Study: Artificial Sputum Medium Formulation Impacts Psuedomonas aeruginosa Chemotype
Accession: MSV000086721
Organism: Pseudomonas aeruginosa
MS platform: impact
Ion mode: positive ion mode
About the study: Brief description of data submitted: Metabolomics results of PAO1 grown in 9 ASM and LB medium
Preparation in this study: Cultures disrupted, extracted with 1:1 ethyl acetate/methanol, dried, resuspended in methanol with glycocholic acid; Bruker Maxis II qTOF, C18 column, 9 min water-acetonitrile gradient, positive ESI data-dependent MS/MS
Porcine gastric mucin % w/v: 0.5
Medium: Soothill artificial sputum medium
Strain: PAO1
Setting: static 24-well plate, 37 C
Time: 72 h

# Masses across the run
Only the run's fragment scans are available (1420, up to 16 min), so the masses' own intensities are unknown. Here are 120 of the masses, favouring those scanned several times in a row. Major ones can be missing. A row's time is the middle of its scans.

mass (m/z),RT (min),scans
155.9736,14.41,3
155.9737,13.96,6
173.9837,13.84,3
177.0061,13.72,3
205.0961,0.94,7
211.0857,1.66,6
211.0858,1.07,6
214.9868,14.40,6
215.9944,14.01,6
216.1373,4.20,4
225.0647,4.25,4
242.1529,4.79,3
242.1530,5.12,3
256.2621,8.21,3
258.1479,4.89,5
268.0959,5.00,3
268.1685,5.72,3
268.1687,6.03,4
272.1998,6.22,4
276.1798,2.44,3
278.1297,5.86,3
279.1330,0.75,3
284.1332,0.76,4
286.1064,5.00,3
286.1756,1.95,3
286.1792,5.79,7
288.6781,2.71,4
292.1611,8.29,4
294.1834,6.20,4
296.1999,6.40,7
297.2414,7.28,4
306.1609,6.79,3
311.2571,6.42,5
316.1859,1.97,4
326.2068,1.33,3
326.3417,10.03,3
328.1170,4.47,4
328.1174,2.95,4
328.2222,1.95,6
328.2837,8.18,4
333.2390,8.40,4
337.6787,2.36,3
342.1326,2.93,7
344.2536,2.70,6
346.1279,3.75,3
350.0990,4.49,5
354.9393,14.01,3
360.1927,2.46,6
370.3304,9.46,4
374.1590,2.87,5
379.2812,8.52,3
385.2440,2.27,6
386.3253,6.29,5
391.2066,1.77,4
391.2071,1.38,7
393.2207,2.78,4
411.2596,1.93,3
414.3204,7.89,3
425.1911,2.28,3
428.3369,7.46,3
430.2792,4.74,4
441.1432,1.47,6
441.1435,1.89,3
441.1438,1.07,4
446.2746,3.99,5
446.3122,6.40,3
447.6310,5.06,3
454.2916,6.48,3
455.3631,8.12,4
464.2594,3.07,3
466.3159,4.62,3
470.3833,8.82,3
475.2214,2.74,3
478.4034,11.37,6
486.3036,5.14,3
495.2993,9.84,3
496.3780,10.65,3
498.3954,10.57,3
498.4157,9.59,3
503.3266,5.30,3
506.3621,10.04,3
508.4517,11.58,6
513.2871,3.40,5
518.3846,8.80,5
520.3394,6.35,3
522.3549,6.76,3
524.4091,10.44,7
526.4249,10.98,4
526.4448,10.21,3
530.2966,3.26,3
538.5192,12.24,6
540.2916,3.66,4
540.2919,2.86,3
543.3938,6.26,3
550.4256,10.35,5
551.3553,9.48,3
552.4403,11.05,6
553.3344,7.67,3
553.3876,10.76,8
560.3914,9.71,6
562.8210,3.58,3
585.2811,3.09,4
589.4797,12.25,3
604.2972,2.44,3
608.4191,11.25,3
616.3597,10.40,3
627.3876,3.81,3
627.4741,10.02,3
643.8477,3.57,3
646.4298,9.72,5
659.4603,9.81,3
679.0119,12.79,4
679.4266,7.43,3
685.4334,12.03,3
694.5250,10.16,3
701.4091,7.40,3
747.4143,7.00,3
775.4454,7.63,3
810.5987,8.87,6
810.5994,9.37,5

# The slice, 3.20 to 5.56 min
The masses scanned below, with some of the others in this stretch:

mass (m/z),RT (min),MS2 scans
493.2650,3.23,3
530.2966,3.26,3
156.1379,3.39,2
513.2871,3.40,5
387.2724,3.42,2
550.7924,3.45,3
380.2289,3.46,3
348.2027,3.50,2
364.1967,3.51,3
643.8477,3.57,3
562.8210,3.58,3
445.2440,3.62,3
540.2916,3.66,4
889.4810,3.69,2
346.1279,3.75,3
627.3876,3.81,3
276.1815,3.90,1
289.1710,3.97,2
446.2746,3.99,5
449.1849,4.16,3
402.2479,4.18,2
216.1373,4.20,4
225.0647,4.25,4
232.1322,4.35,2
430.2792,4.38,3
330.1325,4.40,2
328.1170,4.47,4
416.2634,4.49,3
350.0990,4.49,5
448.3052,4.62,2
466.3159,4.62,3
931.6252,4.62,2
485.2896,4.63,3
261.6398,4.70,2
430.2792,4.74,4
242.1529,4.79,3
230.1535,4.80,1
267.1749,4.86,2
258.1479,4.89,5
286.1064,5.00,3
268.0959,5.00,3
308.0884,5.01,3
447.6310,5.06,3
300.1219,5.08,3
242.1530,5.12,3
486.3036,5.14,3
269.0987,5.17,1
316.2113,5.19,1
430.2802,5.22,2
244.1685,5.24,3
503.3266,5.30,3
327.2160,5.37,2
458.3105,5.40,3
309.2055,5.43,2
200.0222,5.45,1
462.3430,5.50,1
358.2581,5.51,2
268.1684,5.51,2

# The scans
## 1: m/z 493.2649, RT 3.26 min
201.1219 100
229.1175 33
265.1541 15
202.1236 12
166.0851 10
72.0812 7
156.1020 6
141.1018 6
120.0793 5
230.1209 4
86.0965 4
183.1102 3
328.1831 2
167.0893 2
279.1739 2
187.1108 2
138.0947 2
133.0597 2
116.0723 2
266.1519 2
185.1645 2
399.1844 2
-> Ion formula C24H37N4O7+; adduct and structure open. Class: Polypeptides.
Annotated peaks: m/z 265.1541 C14H21N2O3+ | m/z 229.1175 C10H17N2O4+ | m/z 201.1219 C9H17N2O3+ | m/z 166.0851 C9H12NO2+ | m/z 156.1020 C8H14NO2+ | m/z 141.1018 C7H13N2O+ | m/z 120.0793 C8H10N+ | m/z 86.0965 C5H12N+ | m/z 72.0812 C4H10N+

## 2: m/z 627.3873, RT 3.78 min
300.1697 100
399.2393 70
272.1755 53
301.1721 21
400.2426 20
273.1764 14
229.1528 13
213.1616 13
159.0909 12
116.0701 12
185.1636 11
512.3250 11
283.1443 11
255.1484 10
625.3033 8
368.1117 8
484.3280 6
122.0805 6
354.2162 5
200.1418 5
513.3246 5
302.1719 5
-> C33H51N6O6+; most likely C33H50N6O6 as [M+H]+. No structure assigned. Class: Polypeptides.
Annotated peaks: m/z 513.3246 C32H41N4O2+ | m/z 399.2393 C22H31N4O3+ | m/z 368.1117 C20H18NO6+ | m/z 354.2162 C21H28N3O2+ | m/z 300.1697 C17H22N3O2+ | m/z 283.1443 C17H19N2O2+ | m/z 272.1755 C16H22N3O+ | m/z 255.1484 C16H19N2O+ | m/z 213.1616 C16H21+ | m/z 200.1418 C14H18N+ | m/z 185.1636 C10H21N2O+ | m/z 159.0909 C10H11N2+ | m/z 122.0805 C4H12NO3+ | m/z 116.0701 C5H10NO2+

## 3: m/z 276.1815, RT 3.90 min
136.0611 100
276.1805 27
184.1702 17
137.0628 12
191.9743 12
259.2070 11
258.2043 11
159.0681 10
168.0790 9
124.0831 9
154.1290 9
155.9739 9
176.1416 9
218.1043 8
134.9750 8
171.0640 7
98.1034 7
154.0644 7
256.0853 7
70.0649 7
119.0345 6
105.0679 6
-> By mass alone: 70.0649 C4H8N+.

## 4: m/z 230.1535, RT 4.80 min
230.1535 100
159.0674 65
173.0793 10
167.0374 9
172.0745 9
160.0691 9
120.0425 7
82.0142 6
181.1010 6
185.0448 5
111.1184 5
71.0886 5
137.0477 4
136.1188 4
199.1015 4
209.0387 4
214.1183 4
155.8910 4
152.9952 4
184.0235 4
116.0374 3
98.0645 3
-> C15H20NO+; most likely C15H19NO as [M+H]+. No structure assigned. Class: Quinolines and derivatives.
Ranked candidates for C15H19NO [M+H]+: 2-hexyl-1H-quinolin-4-one, CCCCCCc1cc(=O)c2ccccc2[nH]1 (in silico), p=11% | CC(C)CCCc1cc(=O)c2ccccc2[nH]1 (in silico), p=3% | other, p=86%
Annotated peaks: m/z 230.1535 C15H20NO+ precursor | m/z 181.1010 C14H13+ | m/z 172.0745 C11H10NO+ (loss of C4H10) | m/z 159.0674 C10H9NO+•

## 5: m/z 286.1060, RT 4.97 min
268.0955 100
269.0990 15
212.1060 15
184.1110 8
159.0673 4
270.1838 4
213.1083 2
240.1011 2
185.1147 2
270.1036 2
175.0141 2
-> Likely Coumarin 343, O=C(O)c1cc2cc3c4c(c2oc1=O)CCCN4CCC3 (C16H15NO4, [M+H]+). Class: Coumarins and derivatives.
Ranked candidates for C16H15NO4 [M+H]+: Coumarin 343, O=C(O)c1cc2cc3c4c(c2oc1=O)CCCN4CCC3, p=82% | other, p=18%
Annotated peaks: m/z 268.0955 C16H14NO3+ (loss of H2O) | m/z 212.1060 C14H14NO+ (loss of C2H2O3) | m/z 184.1110 C13H14N+ (loss of C3H2O4)

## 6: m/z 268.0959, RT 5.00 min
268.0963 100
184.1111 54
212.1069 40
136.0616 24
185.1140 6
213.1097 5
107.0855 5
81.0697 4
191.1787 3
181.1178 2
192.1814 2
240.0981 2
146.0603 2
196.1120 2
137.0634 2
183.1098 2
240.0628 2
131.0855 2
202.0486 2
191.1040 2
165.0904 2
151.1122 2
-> Elutes with scan 5, and together they fit one molecule, C16H15NO4, as [M+H]+ there and [M+H-H2O]+ here. That would make the ion C16H14NO3+.
Annotated peaks: m/z 268.0963 C16H14NO3+ precursor | m/z 212.1069 C14H14NO+ (loss of C2O2) | m/z 196.1120 C14H14N+ (loss of C2O3) | m/z 184.1111 C13H14N+ (loss of C3O3) | m/z 146.0603 C9H8NO+ (loss of C7H6O2) | m/z 81.0697 C6H9+ (loss of C10H5NO3)

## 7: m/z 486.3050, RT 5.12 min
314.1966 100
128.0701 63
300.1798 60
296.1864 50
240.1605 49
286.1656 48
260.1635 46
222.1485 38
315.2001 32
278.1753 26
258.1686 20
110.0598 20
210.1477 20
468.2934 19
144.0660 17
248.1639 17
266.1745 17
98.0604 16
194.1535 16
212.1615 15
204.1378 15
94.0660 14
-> Mass differences fit H2O to 468.2934. Tentative formulas, best first: C25H44NO8+, score 0.84. If right, neutral C25H43NO8, [M+H]+. Assuming C25H44NO8+: fragment formulas: 468.2934 C25H42NO7+, 314.1966 C16H28NO5+, 300.1798 C15H26NO5+, 296.1864 C16H26NO4+, 286.1656 C14H24NO5+, 278.1753 C16H24NO3+, 266.1745 C15H24NO3+, 260.1635 C16H22NO2+, 258.1686 C13H24NO4+, 248.1639 C15H22NO2+, 240.1605 C13H22NO3+, 222.1485 C13H20NO2+, 210.1477 C12H20NO2+, 204.1378 C13H18NO+, 194.1535 C12H20NO+, 144.0660 C6H10NO3+, 128.0701 C6H10NO2+, 110.0598 C6H8NO+, 98.0604 C5H8NO+, 94.0660 C6H8N+.

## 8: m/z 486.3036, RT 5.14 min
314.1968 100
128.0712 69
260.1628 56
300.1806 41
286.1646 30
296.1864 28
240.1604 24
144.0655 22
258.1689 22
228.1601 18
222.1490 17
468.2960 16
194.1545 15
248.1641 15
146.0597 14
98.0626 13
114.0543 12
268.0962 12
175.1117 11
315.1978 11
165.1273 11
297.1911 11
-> Mass differences fit H2O to 468.2960. Tentative formulas, best first: C25H44NO8+, score 0.87. If right, neutral C25H43NO8, [M+H]+. Assuming C25H44NO8+: peaks explained: 468.2960 C25H42NO7+, 314.1968 C16H28NO5+, 300.1806 C15H26NO5+, 296.1864 C16H26NO4+, 286.1646 C14H24NO5+, 260.1628 C16H22NO2+, 258.1689 C13H24NO4+, 248.1641 C15H22NO2+, 240.1604 C13H22NO3+, 228.1601 C12H22NO3+, 222.1490 C13H20NO2+, 194.1545 C12H20NO+, 175.1117 C12H15O+, 165.1273 C11H17O+, 146.0597 C9H8NO+, 144.0655 C6H10NO3+, 128.0712 C6H10NO2+, 114.0543 C5H8NO2+.

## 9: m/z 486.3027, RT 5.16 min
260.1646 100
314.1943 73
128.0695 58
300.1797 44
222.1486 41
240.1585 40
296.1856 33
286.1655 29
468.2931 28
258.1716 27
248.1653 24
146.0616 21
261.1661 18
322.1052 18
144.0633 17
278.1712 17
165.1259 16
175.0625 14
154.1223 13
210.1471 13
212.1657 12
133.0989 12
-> Mass differences fit H2O to 468.2931.

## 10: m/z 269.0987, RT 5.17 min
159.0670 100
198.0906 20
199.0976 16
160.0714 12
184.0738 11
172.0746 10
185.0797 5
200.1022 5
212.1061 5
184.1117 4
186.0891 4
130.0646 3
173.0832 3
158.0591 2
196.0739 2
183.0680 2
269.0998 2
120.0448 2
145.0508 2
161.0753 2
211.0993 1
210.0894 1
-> Tentative composition C16H14NO3+. The selected precursor is its M+1 isotope peak.

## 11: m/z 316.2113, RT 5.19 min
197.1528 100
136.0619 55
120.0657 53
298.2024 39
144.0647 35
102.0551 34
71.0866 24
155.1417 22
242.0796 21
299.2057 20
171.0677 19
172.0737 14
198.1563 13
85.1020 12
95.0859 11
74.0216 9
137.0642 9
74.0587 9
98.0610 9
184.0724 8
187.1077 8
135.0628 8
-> Likely 4-hydroxy-2-(3-oxododecanoylamino)butanoic acid, CCCCCCCCCC(=O)CC(=O)NC(CCO)C(=O)O (C16H29NO5, [M+H]+). Class: Carboxylic acids and derivatives.
Ranked candidates for C16H29NO5 [M+H]+: 4-hydroxy-2-(3-oxododecanoylamino)butanoic acid, CCCCCCCCCC(=O)CC(=O)NC(CCO)C(=O)O, p=87% | 2-(2,3-dioxododecylamino)-4-hydroxybutanoic acid, CCCCCCCCCC(=O)C(=O)CNC(CCO)C(=O)O, p=3% | other, p=10%
Annotated peaks: m/z 298.2024 C16H28NO4+ (loss of H2O) | m/z 197.1528 C12H21O2+ (piece *C(=O)CC(=O)CCCCCCCCC) | m/z 155.1417 C10H19O+ (piece *C(=O)CCCCCCCCC) | m/z 144.0647 C6H10NO3+ (loss of C10H20O2) | m/z 120.0657 C4H10NO3+ (piece *NC(CCO)C(=O)O) | m/z 102.0551 C4H8NO2+ | m/z 95.0859 C7H11+ | m/z 85.1020 C6H13+ (piece *CCCCCC) | m/z 74.0587 C3H8NO+

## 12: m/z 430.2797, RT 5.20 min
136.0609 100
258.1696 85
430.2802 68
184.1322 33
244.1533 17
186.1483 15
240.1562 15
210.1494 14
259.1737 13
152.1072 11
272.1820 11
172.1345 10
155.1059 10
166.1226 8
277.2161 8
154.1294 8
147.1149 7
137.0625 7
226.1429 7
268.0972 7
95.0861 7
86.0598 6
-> C23H36N5O3+; most likely C23H35N5O3 as [M+H]+. No structure assigned.
Annotated peaks: m/z 430.2802 C23H36N5O3+ precursor | m/z 277.2161 C18H29O2+ (loss of C5H7N5O) | m/z 258.1696 C14H20N5+ (loss of C9H16O3) | m/z 244.1533 C13H18N5+ (loss of C10H18O3) | m/z 240.1562 C11H20N4O2+• | m/z 226.1429 C12H20NO3+ | m/z 210.1494 C12H20NO2+ | m/z 186.1483 C10H20NO2+ | m/z 184.1322 C10H18NO2+ | m/z 166.1226 C10H16NO+ | m/z 155.1059 C9H15O2+ | m/z 152.1072 C9H14NO+ | m/z 136.0609 C5H6N5+ | m/z 95.0861 C7H11+ | m/z 86.0598 C4H8NO+

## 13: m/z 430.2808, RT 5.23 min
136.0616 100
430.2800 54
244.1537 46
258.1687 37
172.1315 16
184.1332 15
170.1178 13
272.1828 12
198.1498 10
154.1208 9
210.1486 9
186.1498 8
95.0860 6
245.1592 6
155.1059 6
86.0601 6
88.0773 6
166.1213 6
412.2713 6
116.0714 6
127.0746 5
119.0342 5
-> C23H36N5O3+; most likely C23H35N5O3 as [M+H]+. No structure assigned.
Annotated peaks: m/z 430.2800 C23H36N5O3+ precursor | m/z 412.2713 C23H34N5O2+ (loss of H2O) | m/z 258.1687 C14H20N5+ (loss of C9H16O3) | m/z 244.1537 C13H18N5+ (loss of C10H18O3) | m/z 210.1486 C12H20NO2+ | m/z 198.1498 C11H20NO2+ | m/z 184.1332 C10H18NO2+ | m/z 170.1178 C9H16NO2+ | m/z 166.1213 C10H16NO+ | m/z 155.1059 C9H15O2+ | m/z 136.0616 C5H6N5+ | m/z 127.0746 C7H11O2+ | m/z 119.0342 C5H3N4+ | m/z 116.0714 C5H10NO2+ | m/z 95.0860 C7H11+ | m/z 86.0601 C4H8NO+

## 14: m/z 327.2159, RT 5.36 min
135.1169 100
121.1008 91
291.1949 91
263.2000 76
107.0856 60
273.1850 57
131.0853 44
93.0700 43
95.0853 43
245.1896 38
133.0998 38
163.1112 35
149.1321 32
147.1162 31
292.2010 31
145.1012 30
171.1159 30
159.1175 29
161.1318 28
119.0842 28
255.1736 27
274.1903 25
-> C18H31O5+; most likely C18H30O5 as [M+H]+. No structure assigned.
Annotated peaks: m/z 291.1949 C18H27O3+ (loss of 2 H2O) | m/z 273.1850 C18H25O2+ (loss of 3 H2O) | m/z 263.2000 C17H27O2+ (loss of CH2O2 + H2O) | m/z 255.1736 C18H23O+ | m/z 245.1896 C17H25O+ | m/z 171.1159 C13H15+ | m/z 163.1112 C11H15O+ (loss of C7H16O4) | m/z 161.1318 C12H17+ (loss of C6H14O5) | m/z 159.1175 C12H15+ | m/z 149.1321 C11H17+ (loss of C7H14O5) | m/z 147.1162 C11H15+ (loss of C7H16O5) | m/z 145.1012 C11H13+ | m/z 135.1169 C10H15+ (loss of C8H16O5) | m/z 133.0998 C10H13+ (loss of C8H18O5) | m/z 131.0853 C10H11+ | m/z 121.1008 C9H13+ | m/z 119.0842 C9H11+ | m/z 107.0856 C8H11+ | m/z 95.0853 C7H11+ | m/z 93.0700 C7H9+

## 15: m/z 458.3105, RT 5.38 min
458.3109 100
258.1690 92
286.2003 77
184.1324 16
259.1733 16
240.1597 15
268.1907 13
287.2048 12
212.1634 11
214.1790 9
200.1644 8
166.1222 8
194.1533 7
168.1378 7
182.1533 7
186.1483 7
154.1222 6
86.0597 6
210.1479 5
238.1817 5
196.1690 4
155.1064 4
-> By mass alone: 86.0597 C4H8NO+. Tentative formulas, best first: C24H44NO7+, score 0.36.

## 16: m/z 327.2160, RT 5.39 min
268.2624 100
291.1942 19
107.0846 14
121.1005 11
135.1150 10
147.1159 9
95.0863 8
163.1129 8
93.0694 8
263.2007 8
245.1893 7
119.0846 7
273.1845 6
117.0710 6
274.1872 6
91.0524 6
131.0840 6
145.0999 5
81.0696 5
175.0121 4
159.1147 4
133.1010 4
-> Ion formula C18H31O5+; adduct and structure open. This scan alone may not settle the call. Some main peaks are unassigned, so the spectrum may be mixed.

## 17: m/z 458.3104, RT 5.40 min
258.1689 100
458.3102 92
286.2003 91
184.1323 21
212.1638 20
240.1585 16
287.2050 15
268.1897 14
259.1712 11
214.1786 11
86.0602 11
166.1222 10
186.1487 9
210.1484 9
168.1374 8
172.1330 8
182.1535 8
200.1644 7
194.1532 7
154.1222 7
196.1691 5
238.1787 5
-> By mass alone: 86.0602 C4H8NO+. Tentative formulas, best first: C24H44NO7+, score 0.48.

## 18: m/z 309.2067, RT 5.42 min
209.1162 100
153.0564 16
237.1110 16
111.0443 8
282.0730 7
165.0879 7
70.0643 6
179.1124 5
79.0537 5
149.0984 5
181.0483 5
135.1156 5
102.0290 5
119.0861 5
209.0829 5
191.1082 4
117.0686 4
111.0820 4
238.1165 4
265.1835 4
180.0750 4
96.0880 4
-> Tentative composition C18H29O4+. This scan alone may not settle the call.
Annotated peaks: m/z 237.1110 C13H17O4+ (loss of C5H12) | m/z 209.1162 C12H17O3+ (loss of C6H12O) | m/z 181.0483 C9H9O4+ (loss of C9H20) | m/z 135.1156 C10H15+ (loss of C8H14O4) | m/z 119.0861 C9H11+ (loss of C9H18O4) | m/z 117.0686 C9H9+ (loss of C9H20O4) | m/z 111.0443 C6H7O2+ (loss of C12H22O2) | m/z 79.0537 C6H7+

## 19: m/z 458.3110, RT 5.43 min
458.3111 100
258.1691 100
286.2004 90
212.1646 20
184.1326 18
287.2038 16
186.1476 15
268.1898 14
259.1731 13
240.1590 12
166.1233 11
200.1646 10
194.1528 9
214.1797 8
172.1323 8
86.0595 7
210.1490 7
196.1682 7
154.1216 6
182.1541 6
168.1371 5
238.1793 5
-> By mass alone: 166.1233 C10H16NO+, 86.0595 C4H8NO+. Tentative formulas, best first: C24H44NO7+, score 0.48.

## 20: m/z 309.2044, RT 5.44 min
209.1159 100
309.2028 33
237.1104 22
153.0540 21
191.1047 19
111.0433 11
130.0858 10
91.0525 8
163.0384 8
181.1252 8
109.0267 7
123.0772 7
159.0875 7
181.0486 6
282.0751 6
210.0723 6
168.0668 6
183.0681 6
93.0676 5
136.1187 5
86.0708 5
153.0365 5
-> Tentative composition C18H29O4+. This scan alone may not settle the call.
Annotated peaks: m/z 309.2028 C18H29O4+ precursor | m/z 237.1104 C13H17O4+ (loss of C5H12) | m/z 209.1159 C12H17O3+ (loss of C6H12O) | m/z 191.1047 C12H15O2+ (loss of C6H14O2) | m/z 181.0486 C9H9O4+ (loss of C9H20) | m/z 163.0384 C9H7O3+ | m/z 153.0540 C8H9O3+ (loss of C10H20O) | m/z 111.0433 C6H7O2+ (loss of C12H22O2)

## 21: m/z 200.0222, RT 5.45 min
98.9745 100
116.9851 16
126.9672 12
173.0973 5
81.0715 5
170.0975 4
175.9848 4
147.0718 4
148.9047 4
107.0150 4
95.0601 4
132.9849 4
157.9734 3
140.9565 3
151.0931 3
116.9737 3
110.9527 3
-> Likely inorganic or metal-containing ion.

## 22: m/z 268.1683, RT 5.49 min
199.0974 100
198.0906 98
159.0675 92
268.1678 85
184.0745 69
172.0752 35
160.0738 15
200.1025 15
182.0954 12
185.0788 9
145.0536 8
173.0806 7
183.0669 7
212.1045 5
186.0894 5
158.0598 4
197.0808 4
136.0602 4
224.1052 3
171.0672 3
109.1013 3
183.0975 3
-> Tentative formulas, best first: C18H22NO+, score 0.93. If right, neutral C18H21NO, [M+H]+. Assuming C18H22NO+: fragment formulas: 198.0906 C13H12NO+, 186.0894 C12H12NO+, 182.0954 C13H12N+, 172.0752 C11H10NO+, 158.0598 C10H8NO+.

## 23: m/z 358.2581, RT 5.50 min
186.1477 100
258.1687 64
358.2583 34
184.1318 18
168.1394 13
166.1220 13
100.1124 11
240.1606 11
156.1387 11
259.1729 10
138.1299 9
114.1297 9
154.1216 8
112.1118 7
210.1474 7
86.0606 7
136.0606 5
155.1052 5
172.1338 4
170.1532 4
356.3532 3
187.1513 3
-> Tentative formulas, best first: C19H36NO5+, score 0.68. If right, neutral C19H35NO5, [M+H]+. Assuming C19H36NO5+: peaks explained: 258.1687 C13H24NO4+, 210.1474 C12H20NO2+, 186.1477 C10H20NO2+, 184.1318 C10H18NO2+, 172.1338 C9H18NO2+, 170.1532 C10H20NO+, 166.1220 C10H16NO+, 156.1387 C9H18NO+, 155.1052 C9H15O2+, 154.1216 C9H16NO+, 136.0606 C4H10NO4+, 112.1118 C7H14N+, 100.1124 C6H14N+, 86.0606 C4H8NO+.

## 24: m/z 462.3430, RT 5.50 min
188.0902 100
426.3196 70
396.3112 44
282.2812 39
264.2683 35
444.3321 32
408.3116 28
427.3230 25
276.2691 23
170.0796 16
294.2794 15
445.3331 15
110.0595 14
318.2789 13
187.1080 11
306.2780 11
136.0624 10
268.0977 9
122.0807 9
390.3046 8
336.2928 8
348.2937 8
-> C24H48NO7+; most likely C24H47NO7 as [M+H]+. No structure assigned.
Ranked candidates for C24H47NO7 [M+H]+: CCCCCCCCCCCCCC=CC(O)C(CO)NC(C=O)C(O)C(O)C(O)CO (in silico), p=7% | CCCCCCCC(CCCCCC=CC(O)C(N)CO)C1OC(CO)C(O)C(O)C1O, p=5% | CCCCCCCCCCCCCC=CC(O)(C(N)CO)C1OC(CO)C(O)C(O)C1O, p=4% | other, p=84%
Annotated peaks: m/z 444.3321 C24H46NO6+ (loss of H2O) | m/z 426.3196 C24H44NO5+ (loss of 2 H2O) | m/z 408.3116 C24H42NO4+ (loss of 3 H2O) | m/z 396.3112 C23H42NO4+ | m/z 318.2789 C21H36NO+ | m/z 294.2794 C19H36NO+ (loss of C5H12O6) | m/z 264.2683 C18H34N+ (loss of C6H14O7) | m/z 188.0902 C8H14NO4+ | m/z 170.0796 C8H12NO3+ | m/z 122.0807 C4H12NO3+ | m/z 110.0595 C6H8NO+

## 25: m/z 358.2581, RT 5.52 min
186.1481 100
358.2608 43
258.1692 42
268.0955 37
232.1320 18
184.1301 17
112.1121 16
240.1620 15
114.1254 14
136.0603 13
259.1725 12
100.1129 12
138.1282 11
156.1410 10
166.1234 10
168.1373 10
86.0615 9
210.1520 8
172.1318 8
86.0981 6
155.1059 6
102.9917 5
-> By mass alone: 166.1234 C10H16NO+, 138.1282 C9H16N+, 112.1121 C7H14N+, 100.1129 C6H14N+.

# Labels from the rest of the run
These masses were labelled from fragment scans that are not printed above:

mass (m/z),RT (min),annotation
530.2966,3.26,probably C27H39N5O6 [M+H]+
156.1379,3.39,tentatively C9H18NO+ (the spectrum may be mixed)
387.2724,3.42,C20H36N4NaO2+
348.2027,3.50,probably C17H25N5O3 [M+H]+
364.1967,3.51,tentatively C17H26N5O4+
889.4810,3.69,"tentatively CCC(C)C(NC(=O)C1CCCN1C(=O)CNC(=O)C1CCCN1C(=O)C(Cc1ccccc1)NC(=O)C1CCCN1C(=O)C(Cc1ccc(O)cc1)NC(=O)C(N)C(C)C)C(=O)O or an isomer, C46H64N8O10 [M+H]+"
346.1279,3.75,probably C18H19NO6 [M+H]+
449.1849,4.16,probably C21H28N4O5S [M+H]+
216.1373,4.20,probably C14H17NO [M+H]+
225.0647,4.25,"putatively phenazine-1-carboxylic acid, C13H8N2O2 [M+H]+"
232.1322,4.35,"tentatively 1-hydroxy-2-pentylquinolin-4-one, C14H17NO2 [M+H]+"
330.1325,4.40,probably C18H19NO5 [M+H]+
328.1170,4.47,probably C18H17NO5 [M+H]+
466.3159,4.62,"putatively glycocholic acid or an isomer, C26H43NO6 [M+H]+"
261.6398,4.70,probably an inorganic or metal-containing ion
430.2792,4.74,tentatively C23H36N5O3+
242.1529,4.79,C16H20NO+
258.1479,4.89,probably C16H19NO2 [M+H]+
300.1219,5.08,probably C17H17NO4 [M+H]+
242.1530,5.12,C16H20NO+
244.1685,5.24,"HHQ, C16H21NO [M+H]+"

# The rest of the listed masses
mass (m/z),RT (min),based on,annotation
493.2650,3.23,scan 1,C24H37N4O7+
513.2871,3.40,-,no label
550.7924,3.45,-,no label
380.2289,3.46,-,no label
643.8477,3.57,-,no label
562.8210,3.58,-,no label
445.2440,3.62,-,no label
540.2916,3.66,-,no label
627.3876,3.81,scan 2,probably C33H50N6O6 [M+H]+
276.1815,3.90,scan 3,no label
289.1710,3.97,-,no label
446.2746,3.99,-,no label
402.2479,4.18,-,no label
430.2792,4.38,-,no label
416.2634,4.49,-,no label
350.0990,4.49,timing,probably [M+Na]+ of the molecule that gives 328.1170 (C18H17NO5)
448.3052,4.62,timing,probably [M+H-H2O]+ of the molecule that gives 466.3159 (putatively glycocholic acid or an isomer)
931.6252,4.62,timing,probably [2M+H]+ of the molecule that gives 466.3159 (putatively glycocholic acid or an isomer)
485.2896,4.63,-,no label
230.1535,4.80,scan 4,probably C15H19NO [M+H]+
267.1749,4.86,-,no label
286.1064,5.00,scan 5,"likely Coumarin 343, C16H15NO4 [M+H]+, usually a lab contaminant"
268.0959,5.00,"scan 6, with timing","probably [M+H-H2O]+ of the molecule that gives 286.1064 (likely Coumarin 343), usually a lab contaminant"
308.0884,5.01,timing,"probably [M+Na]+ of the molecule that gives 286.1064 (likely Coumarin 343), usually a lab contaminant"
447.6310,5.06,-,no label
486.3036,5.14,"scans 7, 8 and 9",no label
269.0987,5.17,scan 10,perhaps an isotope peak of C16H14NO3+
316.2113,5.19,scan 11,"likely 4-hydroxy-2-(3-oxododecanoylamino)butanoic acid, C16H29NO5 [M+H]+"
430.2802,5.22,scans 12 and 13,probably C23H35N5O3 [M+H]+
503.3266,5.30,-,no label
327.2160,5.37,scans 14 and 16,probably C18H30O5 [M+H]+
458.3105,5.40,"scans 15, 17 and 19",no label
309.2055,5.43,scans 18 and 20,tentatively C18H29O4+
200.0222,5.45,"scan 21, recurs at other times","probably an inorganic or metal-containing ion (perhaps background, or a peak's tail)"
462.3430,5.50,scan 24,probably C24H47NO7 [M+H]+
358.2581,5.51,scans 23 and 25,no label
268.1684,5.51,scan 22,no label

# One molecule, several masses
- At 4.47 min, 2 masses probably come from one molecule, C18H17NO5: 328.1170 [M+H]+ and 350.0990 [M+Na]+.
- At 4.62 min, 3 masses probably come from one molecule, putatively glycocholic acid or an isomer (C26H43NO6): 466.3159 [M+H]+, 448.3052 [M+H-H2O]+ and 931.6252 [2M+H]+.
- At 5.00 min, 3 masses probably come from one molecule, likely Coumarin 343 (C16H15NO4), usually a lab contaminant: 286.1064 [M+H]+, 308.0884 [M+Na]+ and 268.0959 [M+H-H2O]+.